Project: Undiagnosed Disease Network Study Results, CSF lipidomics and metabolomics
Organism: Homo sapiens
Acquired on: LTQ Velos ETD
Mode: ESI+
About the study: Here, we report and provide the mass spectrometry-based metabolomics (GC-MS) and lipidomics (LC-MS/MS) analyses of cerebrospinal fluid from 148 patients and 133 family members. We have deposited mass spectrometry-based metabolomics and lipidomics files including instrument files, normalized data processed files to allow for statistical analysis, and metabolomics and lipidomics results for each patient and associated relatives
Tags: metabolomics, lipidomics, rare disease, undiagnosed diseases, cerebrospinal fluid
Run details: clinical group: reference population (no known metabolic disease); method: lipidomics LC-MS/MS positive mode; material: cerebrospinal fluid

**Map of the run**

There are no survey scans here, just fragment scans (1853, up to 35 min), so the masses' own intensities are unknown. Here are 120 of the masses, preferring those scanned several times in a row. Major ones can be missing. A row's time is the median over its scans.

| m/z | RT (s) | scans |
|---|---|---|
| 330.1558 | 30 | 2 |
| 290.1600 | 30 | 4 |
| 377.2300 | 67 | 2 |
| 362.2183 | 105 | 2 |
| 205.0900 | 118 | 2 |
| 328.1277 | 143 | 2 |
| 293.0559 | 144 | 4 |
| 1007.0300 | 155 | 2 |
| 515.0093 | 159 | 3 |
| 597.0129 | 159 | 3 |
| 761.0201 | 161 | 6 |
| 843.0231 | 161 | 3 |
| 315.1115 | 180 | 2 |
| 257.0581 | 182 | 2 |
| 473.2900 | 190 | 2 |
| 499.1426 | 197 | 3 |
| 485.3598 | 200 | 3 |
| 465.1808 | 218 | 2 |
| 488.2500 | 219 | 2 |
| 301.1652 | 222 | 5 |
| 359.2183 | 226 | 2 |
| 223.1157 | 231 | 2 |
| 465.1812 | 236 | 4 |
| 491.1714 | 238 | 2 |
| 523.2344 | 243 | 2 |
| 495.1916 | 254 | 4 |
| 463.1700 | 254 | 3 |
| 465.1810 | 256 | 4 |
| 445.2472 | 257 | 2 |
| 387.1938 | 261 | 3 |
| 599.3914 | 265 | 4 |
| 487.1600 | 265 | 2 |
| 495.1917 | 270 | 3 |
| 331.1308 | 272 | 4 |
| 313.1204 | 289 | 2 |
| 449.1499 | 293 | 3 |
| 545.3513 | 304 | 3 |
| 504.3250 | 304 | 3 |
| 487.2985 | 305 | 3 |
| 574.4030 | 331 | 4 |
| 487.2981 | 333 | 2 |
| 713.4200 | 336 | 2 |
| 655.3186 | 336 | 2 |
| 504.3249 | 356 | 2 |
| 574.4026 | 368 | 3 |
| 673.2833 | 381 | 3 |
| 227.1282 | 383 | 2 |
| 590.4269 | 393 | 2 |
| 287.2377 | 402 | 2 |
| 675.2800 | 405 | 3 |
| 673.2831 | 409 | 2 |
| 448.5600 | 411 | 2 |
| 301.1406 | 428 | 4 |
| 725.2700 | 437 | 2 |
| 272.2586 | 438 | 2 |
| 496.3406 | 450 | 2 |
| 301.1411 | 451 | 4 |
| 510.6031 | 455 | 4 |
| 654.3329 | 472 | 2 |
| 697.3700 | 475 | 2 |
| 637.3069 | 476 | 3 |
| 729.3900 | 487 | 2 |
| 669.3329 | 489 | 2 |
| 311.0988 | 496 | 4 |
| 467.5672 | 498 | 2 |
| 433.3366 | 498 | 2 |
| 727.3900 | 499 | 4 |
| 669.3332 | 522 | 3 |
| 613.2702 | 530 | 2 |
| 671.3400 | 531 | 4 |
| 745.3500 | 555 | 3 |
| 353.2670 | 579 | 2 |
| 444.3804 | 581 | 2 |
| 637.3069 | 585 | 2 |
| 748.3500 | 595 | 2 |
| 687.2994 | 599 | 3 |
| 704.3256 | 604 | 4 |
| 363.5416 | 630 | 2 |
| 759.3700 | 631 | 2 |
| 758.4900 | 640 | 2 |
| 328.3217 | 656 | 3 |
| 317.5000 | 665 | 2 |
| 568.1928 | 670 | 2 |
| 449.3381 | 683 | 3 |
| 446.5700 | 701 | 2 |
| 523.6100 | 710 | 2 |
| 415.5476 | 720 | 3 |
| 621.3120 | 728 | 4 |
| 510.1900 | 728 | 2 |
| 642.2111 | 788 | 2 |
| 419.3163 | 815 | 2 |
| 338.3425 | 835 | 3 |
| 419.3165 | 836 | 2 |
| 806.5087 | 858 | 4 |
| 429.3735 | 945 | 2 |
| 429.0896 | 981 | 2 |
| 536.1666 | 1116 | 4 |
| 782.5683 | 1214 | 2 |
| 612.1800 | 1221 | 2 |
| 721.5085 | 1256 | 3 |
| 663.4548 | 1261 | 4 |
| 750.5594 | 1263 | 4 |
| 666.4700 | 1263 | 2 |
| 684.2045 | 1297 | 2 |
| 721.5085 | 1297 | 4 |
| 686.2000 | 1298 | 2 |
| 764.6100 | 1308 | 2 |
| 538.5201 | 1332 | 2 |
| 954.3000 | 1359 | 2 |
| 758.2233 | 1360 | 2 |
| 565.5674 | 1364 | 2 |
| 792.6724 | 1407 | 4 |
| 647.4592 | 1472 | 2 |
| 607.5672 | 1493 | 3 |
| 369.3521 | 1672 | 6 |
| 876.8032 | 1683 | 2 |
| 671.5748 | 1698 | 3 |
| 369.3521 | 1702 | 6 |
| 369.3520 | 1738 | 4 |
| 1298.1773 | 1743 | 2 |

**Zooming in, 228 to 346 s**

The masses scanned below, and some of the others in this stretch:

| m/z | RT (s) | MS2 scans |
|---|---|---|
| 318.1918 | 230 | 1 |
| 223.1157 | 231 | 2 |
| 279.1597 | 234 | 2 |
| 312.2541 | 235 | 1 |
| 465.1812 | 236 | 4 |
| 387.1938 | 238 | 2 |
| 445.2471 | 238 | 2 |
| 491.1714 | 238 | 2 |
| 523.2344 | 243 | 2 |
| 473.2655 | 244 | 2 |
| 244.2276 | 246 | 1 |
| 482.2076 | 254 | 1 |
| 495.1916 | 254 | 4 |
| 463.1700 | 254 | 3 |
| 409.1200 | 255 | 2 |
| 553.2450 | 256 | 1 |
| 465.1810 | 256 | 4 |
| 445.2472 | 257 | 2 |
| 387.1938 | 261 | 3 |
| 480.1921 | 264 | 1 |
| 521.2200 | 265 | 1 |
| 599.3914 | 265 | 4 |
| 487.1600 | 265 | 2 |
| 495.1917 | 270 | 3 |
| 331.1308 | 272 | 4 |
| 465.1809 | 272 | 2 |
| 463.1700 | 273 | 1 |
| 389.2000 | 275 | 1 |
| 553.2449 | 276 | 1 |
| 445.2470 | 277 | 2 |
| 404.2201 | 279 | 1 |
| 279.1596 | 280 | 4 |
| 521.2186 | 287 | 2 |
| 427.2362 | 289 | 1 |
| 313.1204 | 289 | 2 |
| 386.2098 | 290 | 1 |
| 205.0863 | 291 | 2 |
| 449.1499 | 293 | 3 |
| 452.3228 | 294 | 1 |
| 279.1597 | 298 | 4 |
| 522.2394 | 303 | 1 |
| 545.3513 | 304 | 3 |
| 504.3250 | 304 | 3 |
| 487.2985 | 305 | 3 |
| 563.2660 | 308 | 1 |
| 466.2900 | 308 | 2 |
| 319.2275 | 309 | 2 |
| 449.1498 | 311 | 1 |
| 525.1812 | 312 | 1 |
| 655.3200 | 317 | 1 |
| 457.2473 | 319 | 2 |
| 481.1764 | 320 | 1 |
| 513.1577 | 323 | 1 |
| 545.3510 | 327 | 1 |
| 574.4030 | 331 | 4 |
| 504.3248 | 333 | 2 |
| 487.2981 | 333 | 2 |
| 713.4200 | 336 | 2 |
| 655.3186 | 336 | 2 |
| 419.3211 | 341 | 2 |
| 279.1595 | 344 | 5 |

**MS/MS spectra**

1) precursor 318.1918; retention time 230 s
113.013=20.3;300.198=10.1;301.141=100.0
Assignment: Ion formula C15H28NO6+; adduct and structure open. This scan alone may not settle the call. Much of the strong signal is not assigned to this ion.

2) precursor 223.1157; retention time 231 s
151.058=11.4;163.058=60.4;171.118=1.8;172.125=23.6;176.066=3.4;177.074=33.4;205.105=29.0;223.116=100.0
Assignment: Ion C13H19OS+, likely [M+H]+ of C13H18OS; structure open. (p = 0.92) Class: Thiophenols.

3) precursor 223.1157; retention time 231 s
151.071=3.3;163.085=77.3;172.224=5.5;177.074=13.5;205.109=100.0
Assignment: Ion formula C13H19OS+; adduct and structure open. This scan alone may not settle the call.

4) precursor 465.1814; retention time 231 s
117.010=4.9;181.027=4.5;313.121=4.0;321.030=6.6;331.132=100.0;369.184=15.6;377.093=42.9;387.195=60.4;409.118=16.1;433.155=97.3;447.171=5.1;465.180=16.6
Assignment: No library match. Formula candidates: C21H29N4O6S+, score 0.11; C27H30O5P+, score 0.09. Mass differences fit CH4O to 433.155, C4H8 to 409.118.

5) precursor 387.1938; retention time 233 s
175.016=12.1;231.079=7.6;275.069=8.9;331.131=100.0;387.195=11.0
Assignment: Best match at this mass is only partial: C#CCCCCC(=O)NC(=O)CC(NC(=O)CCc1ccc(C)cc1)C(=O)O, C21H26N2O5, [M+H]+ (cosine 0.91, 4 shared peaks). Formula candidates: C19H32O6P+, score 0.29; C18H31N2O5S+, score 0.10. Mass differences fit C4H8 to 331.131.

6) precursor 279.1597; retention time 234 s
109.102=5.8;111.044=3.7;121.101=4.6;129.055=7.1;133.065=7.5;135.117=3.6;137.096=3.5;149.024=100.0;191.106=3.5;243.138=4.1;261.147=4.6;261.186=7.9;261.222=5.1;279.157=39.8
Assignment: Ion C16H23O4+, likely [M+H]+ of C16H22O4; structure open. (p = 1.00).
Chance of each structure for C16H22O4 [M+H]+:
- Dibutyl phthalate, CCCCOC(=O)c1ccccc1C(=O)OCCCC (0.16)
- Octyl hydrogen phthalate, CCCCCCCCOC(=O)c1ccccc1C(=O)O (0.06)
- Diisobutyl phthalate, CC(C)COC(=O)c1ccccc1C(=O)OCC(C)C (0.06)
- bis(pent-2-ynyl) hexanedioate, CCC#CCOC(=O)CCCCC(=O)OCC#CCC (0.03)
- not listed (0.69)

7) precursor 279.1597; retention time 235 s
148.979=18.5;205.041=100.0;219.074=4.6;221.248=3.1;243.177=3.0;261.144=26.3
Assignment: Ion formula C16H23O4+; adduct and structure open. This scan alone may not settle the call. Much of the strong signal is not assigned to this ion.

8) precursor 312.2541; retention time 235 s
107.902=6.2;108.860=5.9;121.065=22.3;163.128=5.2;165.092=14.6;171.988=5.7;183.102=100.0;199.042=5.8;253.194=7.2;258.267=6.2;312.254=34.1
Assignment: Assigned product ions: 183.102 C10H15O3+, 165.092 C10H13O2+, 121.065 C8H9O+. [M+NH4]+ of C18H30O3; a weak lead is NP-40, CC(C)(C)CC(C)(C)c1ccc(OCCOCCO)cc1 or something close to it. (p = 0.51).
Chance of each structure for C18H30O3 [M+NH4]+:
- NP-40, CC(C)(C)CC(C)(C)c1ccc(OCCOCCO)cc1 (0.43)
- not listed (0.57)

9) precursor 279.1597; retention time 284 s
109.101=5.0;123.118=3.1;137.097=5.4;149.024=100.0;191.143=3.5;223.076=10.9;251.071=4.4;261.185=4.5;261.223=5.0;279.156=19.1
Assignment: Fragment formulas: 149.024 C8H5O3+, 137.097 C9H13O+, 109.101 C8H13+. Ion C16H23O4+, likely [M+H]+ of C16H22O4; structure open. (p = 0.94) Class: Benzene and substituted derivatives.

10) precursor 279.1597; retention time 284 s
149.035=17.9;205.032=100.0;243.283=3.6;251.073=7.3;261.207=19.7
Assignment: Ion formula C16H23O4+; adduct and structure open. This scan alone may not settle the call. Much of the strong signal is not assigned to this ion.

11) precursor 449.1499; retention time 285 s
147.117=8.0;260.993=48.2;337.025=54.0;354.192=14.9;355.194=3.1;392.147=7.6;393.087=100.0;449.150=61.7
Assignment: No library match. No formula scored well. Mass differences fit C4H8 to 393.087. By mass alone: 147.117 C11H15+.

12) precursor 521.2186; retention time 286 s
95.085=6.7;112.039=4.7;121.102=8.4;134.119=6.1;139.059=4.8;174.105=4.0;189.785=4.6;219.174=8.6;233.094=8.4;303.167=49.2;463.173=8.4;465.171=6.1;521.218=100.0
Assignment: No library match. Formula candidates: C18H37N2O15+, score 0.08. By mass alone: 134.119 C6H16NO2+, 121.102 C9H13+.

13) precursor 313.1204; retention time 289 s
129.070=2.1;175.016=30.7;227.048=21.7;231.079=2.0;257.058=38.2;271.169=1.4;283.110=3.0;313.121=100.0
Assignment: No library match. Formula candidates: C15H22O5P+, score 0.37; C14H21N2O4S+, score 0.15. Mass differences fit C4H8 to 257.058. By mass alone: 129.070 C10H9+.

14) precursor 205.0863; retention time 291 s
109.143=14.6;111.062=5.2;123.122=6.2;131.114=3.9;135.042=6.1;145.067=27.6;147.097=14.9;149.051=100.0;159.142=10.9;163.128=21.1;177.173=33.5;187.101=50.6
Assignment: Ion formula probably C12H13O3+. This scan alone may not settle the call. Much of the strong signal is not assigned to this ion.

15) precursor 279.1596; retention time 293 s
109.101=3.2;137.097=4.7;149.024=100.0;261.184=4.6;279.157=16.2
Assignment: [M+H]+ of C16H22O4; a weak lead is Dibutyl phthalate, CCCCOC(=O)c1ccccc1C(=O)OCCCC or something close to it. (p = 0.50) Class: Benzene and substituted derivatives.

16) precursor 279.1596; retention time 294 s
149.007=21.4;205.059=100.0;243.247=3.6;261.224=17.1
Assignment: Ion formula C16H23O4+; adduct and structure open. This scan alone may not settle the call. Much of the strong signal is not assigned to this ion.

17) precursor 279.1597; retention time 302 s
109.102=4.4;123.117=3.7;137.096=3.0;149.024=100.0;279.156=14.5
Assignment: [M+H]+ of C16H22O4; a weak lead is Dibutyl phthalate, CCCCOC(=O)c1ccccc1C(=O)OCCCC or something close to it. (p = 0.51) Class: Benzene and substituted derivatives.

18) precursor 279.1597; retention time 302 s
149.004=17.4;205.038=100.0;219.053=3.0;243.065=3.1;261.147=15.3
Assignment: Ion formula C16H23O4+; adduct and structure open. This scan alone may not settle the call. Much of the strong signal is not assigned to this ion.

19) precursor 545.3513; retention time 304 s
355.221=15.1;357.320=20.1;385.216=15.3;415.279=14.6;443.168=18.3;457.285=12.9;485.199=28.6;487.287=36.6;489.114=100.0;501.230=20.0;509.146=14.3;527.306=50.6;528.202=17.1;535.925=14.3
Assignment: Ion formula probably C31H50N2O4P+. Another ion of the same compound would help confirm this. Much of the strong signal is not assigned to this ion.

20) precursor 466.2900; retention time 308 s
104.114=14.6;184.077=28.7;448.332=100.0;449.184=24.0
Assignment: Ion formula probably C22H45NO7P+. This scan alone may not settle the call. Much of the strong signal is not assigned to this ion.

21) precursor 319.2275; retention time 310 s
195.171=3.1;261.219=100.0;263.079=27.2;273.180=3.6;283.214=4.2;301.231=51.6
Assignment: Ion formula probably C20H31O3+. This scan alone may not settle the call. (p = 0.77)

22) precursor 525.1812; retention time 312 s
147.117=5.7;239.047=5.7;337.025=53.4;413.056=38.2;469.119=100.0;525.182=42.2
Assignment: Ion formula probably C25H35O8P2+. (p = 0.67).
Chance of each structure for C25H34O8P2 [M+H]+:
- CC(C)(C)c1ccc(OP2(=O)OCC3(COP(=O)(Oc4ccccc4)OC3)CO2)c(C(C)(C)C)c1 (in silico) (0.13)
- not listed (0.87)

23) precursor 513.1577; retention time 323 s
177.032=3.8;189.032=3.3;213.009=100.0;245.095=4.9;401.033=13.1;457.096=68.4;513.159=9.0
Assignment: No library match. Formula candidates: C16H34O16P+, score 0.08. Mass differences fit C4H8 to 457.096.

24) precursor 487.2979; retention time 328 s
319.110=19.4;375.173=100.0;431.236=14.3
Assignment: Peaks explained: 375.173 C21H28O4P+, 319.110 C17H20O4P+. Tentatively CC(C)(C)c1cc2c(c(C(C)(C)C)c1)OP(=O)(O)Oc1c(cc(C(C)(C)C)cc1C(C)(C)C)C2 (C29H43O4P, [M+H]+). (p = 0.54). Class: Organic phosphoric acids and derivatives.
Chance of each structure for C29H43O4P [M+H]+:
- CC(C)(C)c1cc2c(c(C(C)(C)C)c1)OP(=O)(O)Oc1c(cc(C(C)(C)C)cc1C(C)(C)C)C2 (0.54)
- CC(C)(C)c1ccc2c(C(C)(C)C)c1Cc1c(C(C)(C)C)ccc(c1C(C)(C)C)OP(=O)(O)O2 (0.04)
- COP1(=O)Oc2c(cc(C(C)(C)C)cc2C(C)(C)C)-c2cc(C(C)(C)C)cc(C(C)(C)C)c2O1 (0.04)
- CC(C)(C)c1cc2c(c(C(C)(C)C)c1)Cc1c(cc(C(C)(C)C)cc1C(C)(C)C)OP(=O)(O)O2 (0.04)
- not listed (0.34)

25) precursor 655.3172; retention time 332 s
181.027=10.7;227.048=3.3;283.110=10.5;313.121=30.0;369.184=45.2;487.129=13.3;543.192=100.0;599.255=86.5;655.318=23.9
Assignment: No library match. Formula candidates: C40H44N2NaO5+, score 0.14. Mass differences fit C4H8 to 599.255.

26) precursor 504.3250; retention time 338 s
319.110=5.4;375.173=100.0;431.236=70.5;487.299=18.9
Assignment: Comes out with scan 24, and together they fit one molecule, C29H43O4P, as [M+H]+ there and [M+NH4]+ here. The ion is then C29H47NO4P+.
Chance of each structure for C29H43O4P [M+NH4]+:
- CC(C)(C)c1cc2c(c(C(C)(C)C)c1)OP(=O)(O)Oc1c(cc(C(C)(C)C)cc1C(C)(C)C)C2 (0.47)
- not listed (0.53)

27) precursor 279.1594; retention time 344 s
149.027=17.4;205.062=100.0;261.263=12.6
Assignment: Ion formula C16H23O4+; adduct and structure open. This scan alone may not settle the call. Much of the strong signal is not assigned to this ion.

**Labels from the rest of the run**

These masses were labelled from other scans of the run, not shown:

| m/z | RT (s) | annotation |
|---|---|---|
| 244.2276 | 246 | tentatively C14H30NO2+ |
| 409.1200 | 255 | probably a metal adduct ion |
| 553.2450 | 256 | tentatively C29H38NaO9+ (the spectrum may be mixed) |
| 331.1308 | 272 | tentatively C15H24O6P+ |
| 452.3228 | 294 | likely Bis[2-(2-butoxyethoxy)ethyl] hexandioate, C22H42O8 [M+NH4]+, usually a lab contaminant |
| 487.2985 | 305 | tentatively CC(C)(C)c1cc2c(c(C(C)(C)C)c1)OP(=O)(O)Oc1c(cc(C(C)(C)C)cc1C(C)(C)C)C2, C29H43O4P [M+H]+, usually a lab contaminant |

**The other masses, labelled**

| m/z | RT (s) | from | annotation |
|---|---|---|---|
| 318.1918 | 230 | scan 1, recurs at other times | probably C15H28NO6+ (the spectrum may be mixed) (perhaps background, or a peak's tail) |
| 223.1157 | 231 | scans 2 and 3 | probably C13H18OS [M+H]+ |
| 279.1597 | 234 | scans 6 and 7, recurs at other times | probably C16H22O4 [M+H]+ (perhaps background, or a peak's tail) |
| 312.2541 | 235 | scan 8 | tentatively NP-40 or an isomer, C18H30O3 [M+NH4]+, usually a lab contaminant |
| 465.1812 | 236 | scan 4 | not assigned |
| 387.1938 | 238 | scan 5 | not assigned |
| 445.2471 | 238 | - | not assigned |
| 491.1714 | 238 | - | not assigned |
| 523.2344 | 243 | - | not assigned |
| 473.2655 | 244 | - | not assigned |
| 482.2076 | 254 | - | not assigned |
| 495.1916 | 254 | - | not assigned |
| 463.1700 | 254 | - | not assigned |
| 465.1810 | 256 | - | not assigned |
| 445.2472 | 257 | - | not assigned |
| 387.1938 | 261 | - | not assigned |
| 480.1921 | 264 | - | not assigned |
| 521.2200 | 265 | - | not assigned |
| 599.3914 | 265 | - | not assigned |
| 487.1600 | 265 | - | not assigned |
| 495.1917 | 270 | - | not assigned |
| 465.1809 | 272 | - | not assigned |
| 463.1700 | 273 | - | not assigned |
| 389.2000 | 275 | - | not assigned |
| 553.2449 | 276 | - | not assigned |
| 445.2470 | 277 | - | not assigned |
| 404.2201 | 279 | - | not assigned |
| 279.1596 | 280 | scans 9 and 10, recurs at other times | probably C16H22O4 [M+H]+ (perhaps background, or a peak's tail) |
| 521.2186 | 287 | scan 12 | not assigned |
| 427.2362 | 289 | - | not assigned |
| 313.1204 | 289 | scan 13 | not assigned |
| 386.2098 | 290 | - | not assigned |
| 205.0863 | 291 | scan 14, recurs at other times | tentatively C12H13O3+ (the spectrum may be mixed) (perhaps background, or a peak's tail) |
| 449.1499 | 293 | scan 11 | not assigned |
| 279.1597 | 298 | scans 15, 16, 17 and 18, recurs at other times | tentatively Dibutyl phthalate or an isomer, C16H22O4 [M+H]+, usually a lab contaminant (perhaps background, or a peak's tail) |
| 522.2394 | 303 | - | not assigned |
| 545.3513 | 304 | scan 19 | tentatively C31H50N2O4P+ (the spectrum may be mixed) |
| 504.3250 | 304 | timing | probably [M+NH4]+ of the molecule that gives 487.2985 (C29H43O4P), usually a lab contaminant |
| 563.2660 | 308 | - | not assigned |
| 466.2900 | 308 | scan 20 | tentatively C22H45NO7P+ (the spectrum may be mixed) |
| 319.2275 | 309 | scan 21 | tentatively C20H31O3+ |
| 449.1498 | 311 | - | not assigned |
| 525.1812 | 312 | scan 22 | tentatively C25H35O8P2+ |
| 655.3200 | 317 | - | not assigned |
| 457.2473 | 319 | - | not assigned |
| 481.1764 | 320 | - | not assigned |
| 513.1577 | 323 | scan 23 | not assigned |
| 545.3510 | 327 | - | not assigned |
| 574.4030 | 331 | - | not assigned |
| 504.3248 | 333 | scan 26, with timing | probably [M+NH4]+ of the molecule that gives 487.2981 (C29H43O4P), usually a lab contaminant |
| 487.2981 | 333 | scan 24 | tentatively CC(C)(C)c1cc2c(c(C(C)(C)C)c1)OP(=O)(O)Oc1c(cc(C(C)(C)C)cc1C(C)(C)C)C2, C29H43O4P [M+H]+, usually a lab contaminant |
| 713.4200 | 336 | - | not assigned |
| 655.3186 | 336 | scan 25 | not assigned |
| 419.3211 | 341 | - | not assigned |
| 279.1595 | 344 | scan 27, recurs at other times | probably C16H23O4+ (the spectrum may be mixed) (perhaps background, or a peak's tail) |

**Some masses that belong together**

- At 305 s, 2 masses probably come from one molecule, tentatively CC(C)(C)c1cc2c(c(C(C)(C)C)c1)OP(=O)(O)Oc1c(cc(C(C)(C)C)cc1C(C)(C)C)C2 (C29H43O4P), usually a lab contaminant: 487.2985 [M+H]+ and 504.3250 [M+NH4]+.
- At 333 s, 2 masses probably come from one molecule, tentatively CC(C)(C)c1cc2c(c(C(C)(C)C)c1)OP(=O)(O)Oc1c(cc(C(C)(C)C)cc1C(C)(C)C)C2 (C29H43O4P), usually a lab contaminant: 487.2981 [M+H]+ and 504.3248 [M+NH4]+.